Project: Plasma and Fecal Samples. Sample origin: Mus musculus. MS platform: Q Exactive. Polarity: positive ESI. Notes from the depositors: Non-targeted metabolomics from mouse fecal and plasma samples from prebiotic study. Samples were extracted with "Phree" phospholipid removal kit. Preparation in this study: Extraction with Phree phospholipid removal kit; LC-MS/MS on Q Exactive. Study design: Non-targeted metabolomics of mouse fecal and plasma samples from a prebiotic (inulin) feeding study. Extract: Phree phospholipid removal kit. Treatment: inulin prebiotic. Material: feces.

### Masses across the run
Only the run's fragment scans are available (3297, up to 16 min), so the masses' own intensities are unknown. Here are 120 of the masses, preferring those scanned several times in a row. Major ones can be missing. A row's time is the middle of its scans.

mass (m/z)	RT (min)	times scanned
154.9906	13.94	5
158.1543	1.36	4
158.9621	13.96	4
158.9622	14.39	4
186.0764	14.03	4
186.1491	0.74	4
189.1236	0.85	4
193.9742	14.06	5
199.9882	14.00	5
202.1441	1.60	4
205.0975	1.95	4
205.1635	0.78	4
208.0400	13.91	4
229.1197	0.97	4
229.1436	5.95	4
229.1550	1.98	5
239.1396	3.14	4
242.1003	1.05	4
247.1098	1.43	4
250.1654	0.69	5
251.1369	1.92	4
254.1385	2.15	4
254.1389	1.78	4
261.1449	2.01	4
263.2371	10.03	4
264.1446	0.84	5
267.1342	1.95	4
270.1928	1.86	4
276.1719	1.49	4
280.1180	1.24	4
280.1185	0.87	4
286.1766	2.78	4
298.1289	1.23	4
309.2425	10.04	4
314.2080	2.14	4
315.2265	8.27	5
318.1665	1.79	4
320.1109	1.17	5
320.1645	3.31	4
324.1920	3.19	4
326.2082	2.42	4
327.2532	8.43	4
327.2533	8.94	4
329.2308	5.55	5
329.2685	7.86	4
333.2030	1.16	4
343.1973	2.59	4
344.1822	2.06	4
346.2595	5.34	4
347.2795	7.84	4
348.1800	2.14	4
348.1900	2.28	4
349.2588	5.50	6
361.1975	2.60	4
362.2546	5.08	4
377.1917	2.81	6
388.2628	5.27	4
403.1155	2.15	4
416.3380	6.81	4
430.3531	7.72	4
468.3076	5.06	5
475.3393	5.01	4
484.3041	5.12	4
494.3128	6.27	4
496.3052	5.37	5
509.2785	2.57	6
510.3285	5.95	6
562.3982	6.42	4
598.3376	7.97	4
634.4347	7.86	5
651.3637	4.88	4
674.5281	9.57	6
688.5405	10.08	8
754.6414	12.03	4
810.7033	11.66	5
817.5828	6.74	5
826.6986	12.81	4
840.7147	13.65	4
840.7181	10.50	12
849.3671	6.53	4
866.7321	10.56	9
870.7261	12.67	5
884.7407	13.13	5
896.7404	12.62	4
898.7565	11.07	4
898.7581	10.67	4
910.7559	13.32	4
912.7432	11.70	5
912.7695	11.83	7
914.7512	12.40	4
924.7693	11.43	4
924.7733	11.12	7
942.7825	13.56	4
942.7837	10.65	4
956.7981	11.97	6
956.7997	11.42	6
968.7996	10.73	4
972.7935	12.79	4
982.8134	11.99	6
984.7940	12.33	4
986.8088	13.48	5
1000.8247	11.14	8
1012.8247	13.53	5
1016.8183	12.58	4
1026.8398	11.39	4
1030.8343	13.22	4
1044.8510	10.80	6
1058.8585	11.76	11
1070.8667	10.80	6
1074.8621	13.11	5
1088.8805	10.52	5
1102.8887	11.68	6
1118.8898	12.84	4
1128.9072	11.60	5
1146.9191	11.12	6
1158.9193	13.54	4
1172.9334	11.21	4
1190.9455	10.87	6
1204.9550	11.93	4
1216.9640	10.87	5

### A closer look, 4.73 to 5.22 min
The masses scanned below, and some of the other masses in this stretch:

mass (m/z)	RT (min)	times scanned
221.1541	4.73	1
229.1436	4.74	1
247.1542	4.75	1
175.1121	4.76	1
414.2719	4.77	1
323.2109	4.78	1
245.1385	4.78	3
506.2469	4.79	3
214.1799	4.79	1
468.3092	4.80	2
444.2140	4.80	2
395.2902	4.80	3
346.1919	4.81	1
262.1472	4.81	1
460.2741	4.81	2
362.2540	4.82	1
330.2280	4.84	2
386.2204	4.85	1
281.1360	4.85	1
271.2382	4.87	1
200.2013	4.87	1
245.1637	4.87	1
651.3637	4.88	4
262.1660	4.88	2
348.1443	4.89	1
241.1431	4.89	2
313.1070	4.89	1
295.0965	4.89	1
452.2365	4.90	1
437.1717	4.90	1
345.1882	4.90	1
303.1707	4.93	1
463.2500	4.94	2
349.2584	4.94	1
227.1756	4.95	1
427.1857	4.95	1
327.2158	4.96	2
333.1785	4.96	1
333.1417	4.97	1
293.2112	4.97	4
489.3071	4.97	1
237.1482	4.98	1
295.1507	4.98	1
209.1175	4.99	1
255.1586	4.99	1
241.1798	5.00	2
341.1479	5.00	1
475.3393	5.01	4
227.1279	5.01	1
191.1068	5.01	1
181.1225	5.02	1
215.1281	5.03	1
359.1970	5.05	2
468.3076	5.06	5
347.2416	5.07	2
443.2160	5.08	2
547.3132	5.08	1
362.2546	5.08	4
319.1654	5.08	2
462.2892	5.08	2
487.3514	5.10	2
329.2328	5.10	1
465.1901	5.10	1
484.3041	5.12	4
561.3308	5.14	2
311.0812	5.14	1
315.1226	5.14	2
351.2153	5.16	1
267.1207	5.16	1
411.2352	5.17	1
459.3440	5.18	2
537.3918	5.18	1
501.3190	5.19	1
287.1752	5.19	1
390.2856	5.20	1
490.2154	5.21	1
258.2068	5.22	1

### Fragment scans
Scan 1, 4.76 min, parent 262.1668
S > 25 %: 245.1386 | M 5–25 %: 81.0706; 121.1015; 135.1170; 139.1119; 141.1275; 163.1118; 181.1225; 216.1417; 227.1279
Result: Ion C12H24NO5+, likely [M+NH4]+ of C12H20O5; structure open. Confidence 0.97.
Peak assignments:
  m/z 81.0706 C6H9+
  m/z 121.1015 C9H13+
  m/z 135.1170 C10H15+
  m/z 139.1119 C9H15O+
  m/z 141.1275 C9H17O+
  m/z 163.1118 C11H15O+
  m/z 181.1225 C11H17O2+
  m/z 227.1279 C12H19O4+ (H2O + NH3 lost)
  m/z 245.1386 C12H21O5+ (NH3 lost)

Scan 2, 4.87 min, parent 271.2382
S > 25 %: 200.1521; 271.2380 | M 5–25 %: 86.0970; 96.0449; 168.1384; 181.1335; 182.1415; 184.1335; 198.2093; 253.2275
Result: Ion C15H31N2O2+; neutral C15H30N2O2, RDBE 2; structure open.
Peak assignments:
  m/z 86.0970 C5H12N+
  m/z 96.0449 C5H6NO+
  m/z 168.1384 C10H18NO+
  m/z 184.1335 C10H18NO2+ (C5H13N lost)
  m/z 253.2275 C15H29N2O+ (H2O lost)
  m/z 271.2380 precursor

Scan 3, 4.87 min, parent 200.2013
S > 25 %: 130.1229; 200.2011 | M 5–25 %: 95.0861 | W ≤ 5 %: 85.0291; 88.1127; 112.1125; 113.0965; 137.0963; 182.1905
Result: Ion C12H26NO+, likely [M+H]+ of C12H25NO; structure open. Confidence 0.97.
Peak assignments:
  m/z 88.1127 C5H14N+
  m/z 95.0861 C7H11+
  m/z 112.1125 C7H14N+ (C5H12O lost)
  m/z 113.0965 C7H13O+ (C5H13N lost)
  m/z 130.1229 C7H16NO+ (C5H10 lost)
  m/z 182.1905 C12H24N+ (H2O lost)
  m/z 200.2011 precursor

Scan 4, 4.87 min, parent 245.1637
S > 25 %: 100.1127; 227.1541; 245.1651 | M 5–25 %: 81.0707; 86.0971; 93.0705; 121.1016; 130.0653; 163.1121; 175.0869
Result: Ion C15H21N2O+, likely [M+H]+ of C15H20N2O; structure open. Confidence 0.88.
Peak assignments:
  m/z 81.0707 C6H9+
  m/z 86.0971 C5H12N+
  m/z 93.0705 C7H9+
  m/z 100.1127 C6H14N+
  m/z 121.1016 C9H13+
  m/z 130.0653 C9H8N+
  m/z 163.1121 C11H15O+ (C4H6N2 lost)
  m/z 175.0869 C10H11N2O+ (C5H10 lost)
  m/z 227.1541 C15H19N2+ (H2O lost)
  m/z 245.1651 precursor
Possible structures for C15H20N2O [M+H]+ (probability):
  1-(1H-indol-3-yl)-2-(3-methylbutylamino)ethanone, CC(C)CCNCC(=O)c1c[nH]c2ccccc12 0.24
  1-(1H-indol-3-yl)-2-(pentylamino)ethanone, CCCCCNCC(=O)c1c[nH]c2ccccc12 0.09
  CCC(C)CNCC(=O)c1c[nH]c2ccccc12 (in silico) 0.03
  other 0.64

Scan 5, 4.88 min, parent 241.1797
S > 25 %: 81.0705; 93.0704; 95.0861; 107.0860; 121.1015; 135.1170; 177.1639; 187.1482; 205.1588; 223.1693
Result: Composition C14H25O3+; not identified further. Confidence 0.99.
Peak assignments:
  m/z 81.0705 C6H9+
  m/z 93.0704 C7H9+
  m/z 95.0861 C7H11+
  m/z 107.0860 C8H11+
  m/z 121.1015 C9H13+
  m/z 135.1170 C10H15+
  m/z 177.1639 C13H21+ (CH2O2 + H2O lost)
  m/z 187.1482 C14H19+ (3 H2O lost)
  m/z 205.1588 C14H21O+ (2 H2O lost)
  m/z 223.1693 C14H23O2+ (H2O lost)

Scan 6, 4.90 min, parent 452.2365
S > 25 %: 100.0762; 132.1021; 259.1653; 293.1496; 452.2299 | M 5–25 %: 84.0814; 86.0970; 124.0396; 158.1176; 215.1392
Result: Ion formula probably C22H34N3O7+. Confidence 0.56.
Peak assignments:
  m/z 84.0814 C5H10N+
  m/z 86.0970 C5H12N+
  m/z 100.0762 C5H10NO+
  m/z 124.0396 C6H6NO2+
  m/z 132.1021 C6H14NO2+
  m/z 158.1176 C8H16NO2+
  m/z 215.1392 C10H19N2O3+
  m/z 259.1653 C12H23N2O4+
  m/z 293.1496 C15H21N2O4+

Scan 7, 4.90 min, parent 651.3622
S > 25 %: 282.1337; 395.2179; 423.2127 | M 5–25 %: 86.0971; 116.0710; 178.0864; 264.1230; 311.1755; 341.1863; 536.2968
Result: Ion C32H51N4O10+, likely [M+H]+ of C32H50N4O10; structure open. A better scan would help confirm this. Confidence 0.82.
Peak assignments:
  m/z 86.0971 C5H12N+
  m/z 116.0710 C5H10NO2+
  m/z 178.0864 C10H12NO2+
  m/z 264.1230 C14H18NO4+
  m/z 282.1337 C14H20NO5+
  m/z 311.1755 C19H23N2O2+
  m/z 341.1863 C20H25N2O3+
  m/z 395.2179 C20H31N2O6+
  m/z 423.2127 C21H31N2O7+
  m/z 536.2968 C27H42N3O8+

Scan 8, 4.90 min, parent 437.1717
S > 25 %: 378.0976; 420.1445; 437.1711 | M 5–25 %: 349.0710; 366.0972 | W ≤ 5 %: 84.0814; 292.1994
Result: Mass differences fit NH3 to 420.1445, C3H9N to 378.0976. Candidate ion formulas, none certain: C19H30N2NaO6S+ 0.32; C16H29N4O8S+ 0.12.

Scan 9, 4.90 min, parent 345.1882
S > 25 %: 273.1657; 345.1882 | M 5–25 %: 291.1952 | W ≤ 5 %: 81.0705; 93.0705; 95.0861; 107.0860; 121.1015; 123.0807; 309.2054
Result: Ion formula probably C15H30NaO7+. Another ion of the same compound would help confirm this.

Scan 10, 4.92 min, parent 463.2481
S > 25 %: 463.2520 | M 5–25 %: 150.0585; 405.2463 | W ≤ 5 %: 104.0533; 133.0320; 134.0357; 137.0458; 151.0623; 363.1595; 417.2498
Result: Ion C20H40NaO10+, likely [M+Na]+ of C20H40O10; structure open.

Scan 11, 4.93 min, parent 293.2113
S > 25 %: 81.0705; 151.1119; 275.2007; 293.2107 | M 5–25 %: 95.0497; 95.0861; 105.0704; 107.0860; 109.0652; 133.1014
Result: Composition C18H29O3+; not identified further. Confidence 1.00. Likely class: Fatty Acyls.
Peak assignments:
  m/z 81.0705 C6H9+
  m/z 95.0497 C6H7O+
  m/z 95.0861 C7H11+
  m/z 105.0704 C8H9+
  m/z 107.0860 C8H11+
  m/z 109.0652 C7H9O+
  m/z 133.1014 C10H13+
  m/z 151.1119 C10H15O+
  m/z 275.2007 C18H27O2+ (H2O lost)
  m/z 293.2107 precursor

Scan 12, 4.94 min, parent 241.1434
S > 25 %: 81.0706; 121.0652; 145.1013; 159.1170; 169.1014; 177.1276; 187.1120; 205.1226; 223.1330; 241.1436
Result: Ion C13H21O4+, likely [M+H]+ of C13H20O4; structure open. Confidence 0.80.
Peak assignments:
  m/z 81.0706 C6H9+
  m/z 121.0652 C8H9O+
  m/z 145.1013 C11H13+
  m/z 159.1170 C12H15+
  m/z 169.1014 C13H13+
  m/z 177.1276 C12H17O+ (CH2O2 + H2O lost)
  m/z 187.1120 C13H15O+ (3 H2O lost)
  m/z 205.1226 C13H17O2+ (2 H2O lost)
  m/z 223.1330 C13H19O3+ (H2O lost)
  m/z 241.1436 precursor

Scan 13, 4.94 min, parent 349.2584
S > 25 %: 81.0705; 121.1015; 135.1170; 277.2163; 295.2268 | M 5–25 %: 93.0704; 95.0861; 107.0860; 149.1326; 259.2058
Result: Ion C18H37O6+, likely [M+H]+ of C18H36O6; structure open. Confidence 0.96. Likely class: Fatty Acyls.
Peak assignments:
  m/z 81.0705 C6H9+
  m/z 93.0704 C7H9+
  m/z 95.0861 C7H11+
  m/z 107.0860 C8H11+
  m/z 121.1015 C9H13+
  m/z 135.1170 C10H15+
  m/z 149.1326 C11H17+
  m/z 259.2058 C18H27O+
  m/z 277.2163 C18H29O2+
  m/z 295.2268 C18H31O3+ (3 H2O lost)
Possible structures for C18H36O6 [M+H]+ (probability):
  9,10,12,13-Tetrahydroxyoctadecanoic acid, CCCCCC(O)C(O)CC(O)C(O)CCCCCCCC(=O)O 0.19
  O=C(O)CCCCCCCC(O)CCC(O)C(O)CCCCCO (in silico) 0.05
  other 0.76

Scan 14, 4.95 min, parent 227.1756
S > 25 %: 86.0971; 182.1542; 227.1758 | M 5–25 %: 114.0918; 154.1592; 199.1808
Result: Ion C12H23N2O2+, likely [M+H]+ of C12H22N2O2; structure open. Confidence 0.95. Likely class: Carboxylic acids and derivatives.
Peak assignments:
  m/z 86.0971 C5H12N+
  m/z 114.0918 C6H12NO+
  m/z 154.1592 C10H20N+ (C2H3NO2 lost)
  m/z 182.1542 C11H20NO+ (CH3NO lost)
  m/z 199.1808 C11H23N2O+ (CO lost)
  m/z 227.1758 precursor
Possible structures for C12H22N2O2 [M+H]+ (probability):
  Cyclo(L-leucyl-leucyl), CC(C)CC1NC(=O)C(CC(C)C)NC1=O 0.51
  Cyclo-(Leu-Ile), CCC(C)C1N=C(O)C(CC(C)C)N=C1O 0.04
  other 0.45

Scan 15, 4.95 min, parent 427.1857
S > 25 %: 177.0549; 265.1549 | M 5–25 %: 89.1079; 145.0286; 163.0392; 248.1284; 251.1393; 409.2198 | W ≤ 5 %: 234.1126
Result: Ion C23H27N2O6+, likely [M+H]+ of C23H26N2O6; structure open. Confidence 0.99. Likely class: Phenols.
Peak assignments:
  m/z 89.1079 C4H13N2+
  m/z 145.0286 C9H5O2+
  m/z 163.0392 C9H7O3+
  m/z 177.0549 C10H9O3+
  m/z 234.1126 C13H16NO3+
  m/z 248.1284 C14H18NO3+
  m/z 251.1393 C13H19N2O3+
  m/z 265.1549 C14H21N2O3+
Possible structures for C23H26N2O6 [M+H]+ (probability):
  COc1cc(C=CC(=O)NCCCCNC(=O)C=Cc2ccc(O)c(O)c2)ccc1O (in silico) 0.20
  other 0.80

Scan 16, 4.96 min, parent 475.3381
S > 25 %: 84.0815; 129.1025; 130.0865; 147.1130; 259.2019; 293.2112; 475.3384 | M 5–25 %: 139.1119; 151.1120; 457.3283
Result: Ion formula probably C24H47N2O7+. Confidence 0.59.
Peak assignments:
  m/z 84.0815 C5H10N+
  m/z 129.1025 C6H13N2O+
  m/z 130.0865 C6H12NO2+
  m/z 139.1119 C9H15O+
  m/z 147.1130 C6H15N2O2+
  m/z 151.1120 C10H15O+
  m/z 259.2019 C13H27N2O3+
  m/z 457.3283 C24H45N2O6+ (H2O lost)
  m/z 475.3384 precursor

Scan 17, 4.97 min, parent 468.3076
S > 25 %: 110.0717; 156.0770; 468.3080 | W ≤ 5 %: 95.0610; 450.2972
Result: Ion C24H42N3O6+, likely [M+H]+ of C24H41N3O6; structure open. Confidence 0.97. Likely class: Carboxylic acids and derivatives.
Peak assignments:
  m/z 95.0610 C5H7N2+
  m/z 110.0717 C5H8N3+
  m/z 156.0770 C6H10N3O2+
  m/z 450.2972 C24H40N3O5+ (H2O lost)
  m/z 468.3080 precursor

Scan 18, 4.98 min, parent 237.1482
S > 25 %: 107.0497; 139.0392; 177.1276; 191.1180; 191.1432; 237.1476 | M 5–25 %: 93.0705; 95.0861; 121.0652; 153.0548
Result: Mass differences fit CH2O2 to 191.1432, C2H4O2 to 177.1276. Small ions: 121.0652 C8H9O+, 107.0497 C7H7O+, 95.0861 C7H11+, 93.0705 C7H9+.

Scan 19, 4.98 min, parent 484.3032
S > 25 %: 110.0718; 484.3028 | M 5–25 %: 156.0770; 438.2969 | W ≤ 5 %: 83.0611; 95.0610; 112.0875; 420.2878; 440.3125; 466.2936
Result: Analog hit: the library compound | CCCCCCCCCCCC(=O)NC(Cc1c[nH]cn1)C(=O)O | [M+H]+ | delta +146.0579 | +C6H10O4. Formula C24H41N3O7, [M+H]+. The scaffold is a hypothesis.
Peak assignments:
  m/z 83.0611 C4H7N2+
  m/z 95.0610 C5H7N2+
  m/z 110.0718 C5H8N3+
  m/z 112.0875 C5H10N3+
  m/z 156.0770 C6H10N3O2+
  m/z 438.2969 C23H40N3O5+ (CH2O2 lost)
  m/z 466.2936 C24H40N3O6+ (H2O lost)
  m/z 484.3028 precursor

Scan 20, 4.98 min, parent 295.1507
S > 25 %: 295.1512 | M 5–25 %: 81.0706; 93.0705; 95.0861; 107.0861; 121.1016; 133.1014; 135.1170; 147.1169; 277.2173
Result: Small ions: 135.1170 C10H15+, 133.1014 C10H13+, 121.1016 C9H13+, 107.0861 C8H11+, 95.0861 C7H11+, 93.0705 C7H9+, 81.0706 C6H9+.

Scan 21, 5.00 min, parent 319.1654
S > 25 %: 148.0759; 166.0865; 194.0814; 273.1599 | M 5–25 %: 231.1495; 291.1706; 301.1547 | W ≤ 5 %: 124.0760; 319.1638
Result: Ion C17H23N2O4+, likely [M+H]+ of C17H22N2O4; structure open. Confidence 0.95.
Peak assignments:
  m/z 124.0760 C7H10NO+
  m/z 148.0759 C9H10NO+
  m/z 166.0865 C9H12NO2+
  m/z 194.0814 C10H12NO3+
  m/z 231.1495 C14H19N2O+ (C3H4O3 lost)
  m/z 273.1599 C16H21N2O2+ (CH2O2 lost)
  m/z 291.1706 C16H23N2O3+ (CO lost)
  m/z 301.1547 C17H21N2O3+ (H2O lost)
  m/z 319.1638 precursor

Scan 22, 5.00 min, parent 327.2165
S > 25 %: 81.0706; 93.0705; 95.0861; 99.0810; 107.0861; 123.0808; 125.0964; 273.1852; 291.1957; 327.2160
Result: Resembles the [M+H-H2O]+ spectrum of FA 18:2;O3 (m/z 311.2217); the precursor differs by +O. Ion formula C18H31O5+. Treat the relationship as a lead only.
Peak assignments:
  m/z 81.0706 C6H9+
  m/z 93.0705 C7H9+
  m/z 95.0861 C7H11+
  m/z 99.0810 C6H11O+
  m/z 107.0861 C8H11+
  m/z 123.0808 C8H11O+
  m/z 125.0964 C8H13O+
  m/z 273.1852 C18H25O2+ (3 H2O lost)
  m/z 291.1957 C18H27O3+ (2 H2O lost)
  m/z 327.2160 precursor

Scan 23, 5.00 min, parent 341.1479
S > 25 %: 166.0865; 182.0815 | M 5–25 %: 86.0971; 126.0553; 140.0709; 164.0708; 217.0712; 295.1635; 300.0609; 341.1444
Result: Comes out with scan 21, and the two masses fit one molecule, C17H22N2O4, as [M+H]+ there and [M+Na]+ here. That would make the ion C17H22N2NaO4+.
Peak assignments:
  m/z 86.0971 C5H12N+
  m/z 126.0553 C6H8NO2+
  m/z 140.0709 C7H10NO2+
  m/z 164.0708 C9H10NO2+
  m/z 166.0865 C9H12NO2+
  m/z 182.0815 C9H12NO3+
  m/z 217.0712 C10H12NNaO3+•
  m/z 341.1444 precursor

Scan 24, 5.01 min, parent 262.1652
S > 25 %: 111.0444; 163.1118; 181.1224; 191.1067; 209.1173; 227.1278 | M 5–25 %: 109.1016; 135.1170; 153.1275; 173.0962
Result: Ion C12H24NO5+, likely [M+NH4]+ of C12H20O5; structure open. Confidence 0.99.
Peak assignments:
  m/z 109.1016 C8H13+
  m/z 111.0444 C6H7O2+
  m/z 135.1170 C10H15+
  m/z 153.1275 C10H17O+
  m/z 163.1118 C11H15O+
  m/z 173.0962 C12H13O+
  m/z 181.1224 C11H17O2+
  m/z 191.1067 C12H15O2+
  m/z 209.1173 C12H17O3+ (2 H2O + NH3 lost)
  m/z 227.1278 C12H19O4+ (H2O + NH3 lost)

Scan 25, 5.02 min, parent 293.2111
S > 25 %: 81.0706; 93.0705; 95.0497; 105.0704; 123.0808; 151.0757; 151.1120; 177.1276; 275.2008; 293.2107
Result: C18H28O3, [M+H]+: 8-[3-oxo-2-[(E)-pent-2-enyl]cyclopenten-1-yl]octanoic acid or an isomer (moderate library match). CCC=CCC1=C(CCCCCCCC(=O)O)CCC1=O.
Peak assignments:
  m/z 81.0706 C6H9+
  m/z 93.0705 C7H9+
  m/z 95.0497 C6H7O+
  m/z 105.0704 C8H9+
  m/z 123.0808 C8H11O+
  m/z 177.1276 C12H17O+
  m/z 275.2008 C18H27O2+ (H2O lost)
  m/z 293.2107 precursor

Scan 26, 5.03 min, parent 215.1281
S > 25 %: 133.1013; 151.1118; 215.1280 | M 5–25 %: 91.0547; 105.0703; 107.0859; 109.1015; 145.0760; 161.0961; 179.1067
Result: Tentatively the lipid FA 11:2;O2 (C11H18O4, [M+H]+). Confidence 0.61.
Peak assignments:
  m/z 91.0547 C7H7+
  m/z 105.0703 C8H9+
  m/z 107.0859 C8H11+
  m/z 109.1015 C8H13+
  m/z 133.1013 C10H13+
  m/z 151.1118 C10H15O+ (CH2O2 + H2O lost)
  m/z 161.0961 C11H13O+ (3 H2O lost)
  m/z 179.1067 C11H15O2+ (2 H2O lost)
  m/z 215.1280 precursor

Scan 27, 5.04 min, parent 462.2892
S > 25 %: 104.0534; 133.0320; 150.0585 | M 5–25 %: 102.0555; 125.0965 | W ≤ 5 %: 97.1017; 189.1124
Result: Ion formula probably C23H44NO6S+. Confidence 0.72.
Peak assignments:
  m/z 97.1017 C7H13+
  m/z 102.0555 C4H8NO2+
  m/z 104.0534 C4H10NS+
  m/z 125.0965 C8H13O+
  m/z 133.0320 C5H9O2S+
  m/z 150.0585 C5H12NO2S+
  m/z 189.1124 C9H17O4+

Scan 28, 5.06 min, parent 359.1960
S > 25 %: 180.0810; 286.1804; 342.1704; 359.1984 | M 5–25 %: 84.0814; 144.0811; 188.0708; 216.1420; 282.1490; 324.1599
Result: Ion C20H27N2O4+, likely [M+H]+ of C20H26N2O4; structure open. Confidence 0.83.
Peak assignments:
  m/z 84.0814 C5H10N+
  m/z 144.0811 C10H10N+
  m/z 180.0810 C13H10N+
  m/z 188.0708 C11H10NO2+
  m/z 282.1490 C18H20NO2+ (C2H7NO2 lost)
  m/z 286.1804 C18H24NO2+ (C2H3NO2 lost)
  m/z 324.1599 C20H22NO3+ (H2O + NH3 lost)
  m/z 342.1704 C20H24NO4+ (NH3 lost)
  m/z 359.1984 precursor
Possible structures for C20H26N2O4 [M+H]+ (probability):
  O=C(O)CCCCCCCC1NC(C(=O)O)Cc2c1[nH]c1ccccc21 (in silico) 0.17
  other 0.83

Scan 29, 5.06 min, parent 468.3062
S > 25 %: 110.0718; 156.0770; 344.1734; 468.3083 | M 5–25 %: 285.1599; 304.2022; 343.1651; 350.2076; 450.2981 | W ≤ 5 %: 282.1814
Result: Ion C24H42N3O6+, likely [M+H]+ of C24H41N3O6; structure open. A better scan would help confirm this. Confidence 0.87.
Peak assignments:
  m/z 110.0718 C5H8N3+
  m/z 156.0770 C6H10N3O2+
  m/z 282.1814 C14H24N3O3+
  m/z 304.2022 C17H26N3O2+
  m/z 350.2076 C18H28N3O4+
  m/z 450.2981 C24H40N3O5+ (H2O lost)
  m/z 468.3083 precursor

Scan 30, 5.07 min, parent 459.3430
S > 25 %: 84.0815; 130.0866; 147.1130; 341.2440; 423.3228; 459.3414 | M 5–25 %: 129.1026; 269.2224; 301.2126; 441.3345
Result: Ion C24H47N2O6+, likely [M+H]+ of C24H46N2O6; structure open. Confidence 0.74.
Peak assignments:
  m/z 84.0815 C5H10N+
  m/z 129.1026 C6H13N2O+
  m/z 130.0866 C6H12NO2+
  m/z 147.1130 C6H15N2O2+
  m/z 269.2224 C15H29N2O2+
  m/z 301.2126 C15H29N2O4+
  m/z 341.2440 C18H33N2O4+
  m/z 423.3228 C24H43N2O4+ (2 H2O lost)
  m/z 441.3345 C24H45N2O5+ (H2O lost)
  m/z 459.3414 precursor

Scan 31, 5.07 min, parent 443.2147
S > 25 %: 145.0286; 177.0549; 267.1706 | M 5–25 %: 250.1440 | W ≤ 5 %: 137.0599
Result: Composition C24H31N2O6+; not identified further. Confidence 0.95. Likely class: Cinnamic acids and derivatives.
Peak assignments:
  m/z 137.0599 C8H9O2+
  m/z 145.0286 C9H5O2+
  m/z 177.0549 C10H9O3+
  m/z 250.1440 C14H20NO3+
  m/z 267.1706 C14H23N2O3+

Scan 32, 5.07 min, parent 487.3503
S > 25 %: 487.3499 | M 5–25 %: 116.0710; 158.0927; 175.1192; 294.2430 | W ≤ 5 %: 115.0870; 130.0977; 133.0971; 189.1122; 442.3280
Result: Mass differences fit CH3NO to 442.3280. Candidate ion formulas, none certain: C24H47N4O6+ 0.63. If right, neutral C24H46N4O6, [M+H]+. Assuming C24H47N4O6+: fragments: 442.3280 C23H44N3O5+, 294.2430 C18H32NO2+, 189.1122 C9H17O4+, 175.1192 C6H15N4O2+, 158.0927 C6H12N3O2+, 133.0971 C5H13N2O2+, 130.0977 C5H12N3O+, 116.0710 C5H10NO2+, 115.0870 C5H11N2O+.

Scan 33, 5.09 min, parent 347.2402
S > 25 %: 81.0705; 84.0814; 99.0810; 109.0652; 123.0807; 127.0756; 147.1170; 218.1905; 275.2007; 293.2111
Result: Small ions: 147.1170 C11H15+, 109.0652 C7H9O+, 99.0810 C6H11O+, 84.0814 C5H10N+, 81.0705 C6H9+. Possible markers: 84.0814 (lysine or pipecolate immonium).

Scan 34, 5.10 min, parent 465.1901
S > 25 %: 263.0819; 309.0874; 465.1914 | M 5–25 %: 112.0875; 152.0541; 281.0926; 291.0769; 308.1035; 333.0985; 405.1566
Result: Candidate ion formulas, none certain: C21H30N4O6P+ 0.26.

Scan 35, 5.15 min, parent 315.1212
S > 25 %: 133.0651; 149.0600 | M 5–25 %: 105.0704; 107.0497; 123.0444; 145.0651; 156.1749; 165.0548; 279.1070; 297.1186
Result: Ion C18H19O5+, likely [M+H]+ of C18H18O5; structure open. Confidence 0.97.
Peak assignments:
  m/z 105.0704 C8H9+
  m/z 107.0497 C7H7O+
  m/z 123.0444 C7H7O2+
  m/z 133.0651 C9H9O+
  m/z 145.0651 C10H9O+
  m/z 149.0600 C9H9O2+
  m/z 165.0548 C9H9O3+
Possible structures for C18H18O5 [M+H]+ (probability):
  5-Hydroxyenterolactone, O=C1OCC(Cc2cccc(O)c2)C1Cc1cc(O)cc(O)c1 0.26
  4'-Hydroxyenterolactone, O=C1OCC(Cc2ccc(O)c(O)c2)C1Cc1cccc(O)c1 0.10
  4-Hydroxyenterolactone, O=C1OCC(Cc2cccc(O)c2)C1Cc1ccc(O)c(O)c1 0.08
  6'-Hydroxyenterolactone, O=C1OCC(Cc2cc(O)ccc2O)C1Cc1cccc(O)c1 0.04
  6-Hydroxyenterolactone, O=C1OCC(Cc2cccc(O)c2)C1Cc1cc(O)ccc1O 0.04
  other 0.48

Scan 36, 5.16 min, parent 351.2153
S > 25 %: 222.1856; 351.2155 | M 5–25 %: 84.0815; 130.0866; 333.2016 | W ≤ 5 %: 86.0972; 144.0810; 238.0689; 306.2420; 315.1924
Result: Small ions: 144.0810 C10H10N+, 130.0866 C6H12NO2+, 86.0972 C5H12N+, 84.0815 C5H10N+. Possible markers: 84.0815 (lysine or pipecolate immonium).

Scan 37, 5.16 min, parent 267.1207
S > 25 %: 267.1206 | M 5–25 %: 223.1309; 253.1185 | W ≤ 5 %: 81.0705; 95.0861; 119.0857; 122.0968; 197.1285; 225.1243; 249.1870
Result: Mass differences fit CO2 to 223.1309. Small ions: 122.0968 C8H12N+, 95.0861 C7H11+, 81.0705 C6H9+.

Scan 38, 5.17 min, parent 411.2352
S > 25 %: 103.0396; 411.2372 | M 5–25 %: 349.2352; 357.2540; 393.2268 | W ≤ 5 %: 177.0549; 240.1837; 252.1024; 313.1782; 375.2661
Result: Candidate ion formulas, none certain: C20H36NaO7+ 0.60. If right, neutral C20H36O7, [M+Na]+. Assuming C20H36NaO7+: fragments: 393.2268 C20H34NaO6+, 349.2352 C19H34NaO4+, 177.0549 C10H9O3+, 103.0396 C4H7O3+.

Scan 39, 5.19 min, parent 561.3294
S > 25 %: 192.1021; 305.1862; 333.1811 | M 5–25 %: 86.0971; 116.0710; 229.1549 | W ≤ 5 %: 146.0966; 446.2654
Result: Ion formula probably C29H45N4O7+. Confidence 0.62.
Peak assignments:
  m/z 86.0971 C5H12N+
  m/z 116.0710 C5H10NO2+
  m/z 146.0966 C10H12N+
  m/z 192.1021 C11H14NO2+
  m/z 229.1549 C11H21N2O3+
  m/z 305.1862 C17H25N2O3+
  m/z 333.1811 C18H25N2O4+
  m/z 446.2654 C24H36N3O5+

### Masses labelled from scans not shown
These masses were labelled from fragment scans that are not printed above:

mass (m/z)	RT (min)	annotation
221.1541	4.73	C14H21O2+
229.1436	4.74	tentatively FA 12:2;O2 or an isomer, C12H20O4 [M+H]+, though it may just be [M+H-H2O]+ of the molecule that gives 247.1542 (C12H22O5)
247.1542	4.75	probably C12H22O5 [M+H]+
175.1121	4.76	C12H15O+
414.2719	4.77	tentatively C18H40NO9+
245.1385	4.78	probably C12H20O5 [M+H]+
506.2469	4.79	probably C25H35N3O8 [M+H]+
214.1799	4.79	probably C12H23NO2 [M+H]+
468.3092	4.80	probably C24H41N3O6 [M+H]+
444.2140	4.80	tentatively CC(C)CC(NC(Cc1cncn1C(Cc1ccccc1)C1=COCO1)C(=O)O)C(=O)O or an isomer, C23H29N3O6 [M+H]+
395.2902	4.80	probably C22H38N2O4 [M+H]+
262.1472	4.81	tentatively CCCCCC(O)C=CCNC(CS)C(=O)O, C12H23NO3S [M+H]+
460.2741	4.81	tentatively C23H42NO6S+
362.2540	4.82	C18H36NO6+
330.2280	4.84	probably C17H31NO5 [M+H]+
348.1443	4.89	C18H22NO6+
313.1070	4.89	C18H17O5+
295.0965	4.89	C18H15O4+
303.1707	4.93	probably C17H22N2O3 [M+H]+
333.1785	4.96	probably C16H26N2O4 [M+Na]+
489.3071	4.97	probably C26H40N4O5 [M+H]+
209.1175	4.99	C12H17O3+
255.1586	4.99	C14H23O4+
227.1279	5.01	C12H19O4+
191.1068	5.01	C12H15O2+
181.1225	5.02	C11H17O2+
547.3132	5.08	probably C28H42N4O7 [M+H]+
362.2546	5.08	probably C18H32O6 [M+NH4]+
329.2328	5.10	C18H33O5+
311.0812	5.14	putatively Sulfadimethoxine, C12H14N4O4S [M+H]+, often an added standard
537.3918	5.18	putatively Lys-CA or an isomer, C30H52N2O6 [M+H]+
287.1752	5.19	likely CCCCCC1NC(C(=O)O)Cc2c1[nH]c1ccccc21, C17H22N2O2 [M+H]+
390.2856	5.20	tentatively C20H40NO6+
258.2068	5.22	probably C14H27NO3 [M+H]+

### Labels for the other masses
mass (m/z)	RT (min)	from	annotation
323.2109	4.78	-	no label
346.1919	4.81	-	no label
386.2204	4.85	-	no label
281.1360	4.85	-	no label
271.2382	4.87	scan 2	C15H31N2O2+
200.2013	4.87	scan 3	probably C12H25NO [M+H]+
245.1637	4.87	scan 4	probably C15H20N2O [M+H]+
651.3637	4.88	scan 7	probably C32H50N4O10 [M+H]+
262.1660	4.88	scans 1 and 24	probably C12H20O5 [M+NH4]+
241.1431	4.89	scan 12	probably C13H20O4 [M+H]+
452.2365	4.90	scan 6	tentatively C22H34N3O7+
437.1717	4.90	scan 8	no label
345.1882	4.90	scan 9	tentatively C15H30NaO7+
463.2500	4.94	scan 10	probably C20H40O10 [M+Na]+
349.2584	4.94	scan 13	probably C18H36O6 [M+H]+
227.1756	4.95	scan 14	probably C12H22N2O2 [M+H]+
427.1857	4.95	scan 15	probably C23H26N2O6 [M+H]+
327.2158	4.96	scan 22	C18H31O5+
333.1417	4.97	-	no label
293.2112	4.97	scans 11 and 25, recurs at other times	tentatively 8-[3-oxo-2-[(E)-pent-2-enyl]cyclopenten-1-yl]octanoic acid or an isomer, C18H28O3 [M+H]+ (perhaps background, or a peak's tail)
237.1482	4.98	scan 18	no label
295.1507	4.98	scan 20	no label
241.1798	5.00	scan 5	C14H25O3+
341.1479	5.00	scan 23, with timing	probably [M+Na]+ of the molecule that gives 319.1654 (C17H22N2O4)
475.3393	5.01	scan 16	tentatively C24H47N2O7+
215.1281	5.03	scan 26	tentatively FA 11:2;O2, C11H18O4 [M+H]+
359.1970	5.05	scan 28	probably C20H26N2O4 [M+H]+
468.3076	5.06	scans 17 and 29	probably C24H41N3O6 [M+H]+
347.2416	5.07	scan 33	no label
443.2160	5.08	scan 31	C24H31N2O6+
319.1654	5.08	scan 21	probably C17H22N2O4 [M+H]+
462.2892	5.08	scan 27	tentatively C23H44NO6S+
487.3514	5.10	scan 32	no label
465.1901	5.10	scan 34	no label
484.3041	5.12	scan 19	probably C24H41N3O7 [M+H]+
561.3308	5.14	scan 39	tentatively C29H45N4O7+
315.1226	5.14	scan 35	probably C18H18O5 [M+H]+
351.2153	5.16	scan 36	no label
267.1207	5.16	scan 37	no label
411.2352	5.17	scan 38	no label
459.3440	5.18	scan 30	probably C24H46N2O6 [M+H]+
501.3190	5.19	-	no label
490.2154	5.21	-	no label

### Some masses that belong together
- At 5.08 min, 2 masses probably come from one molecule, C17H22N2O4: 319.1654 [M+H]+ and 341.1479 [M+Na]+.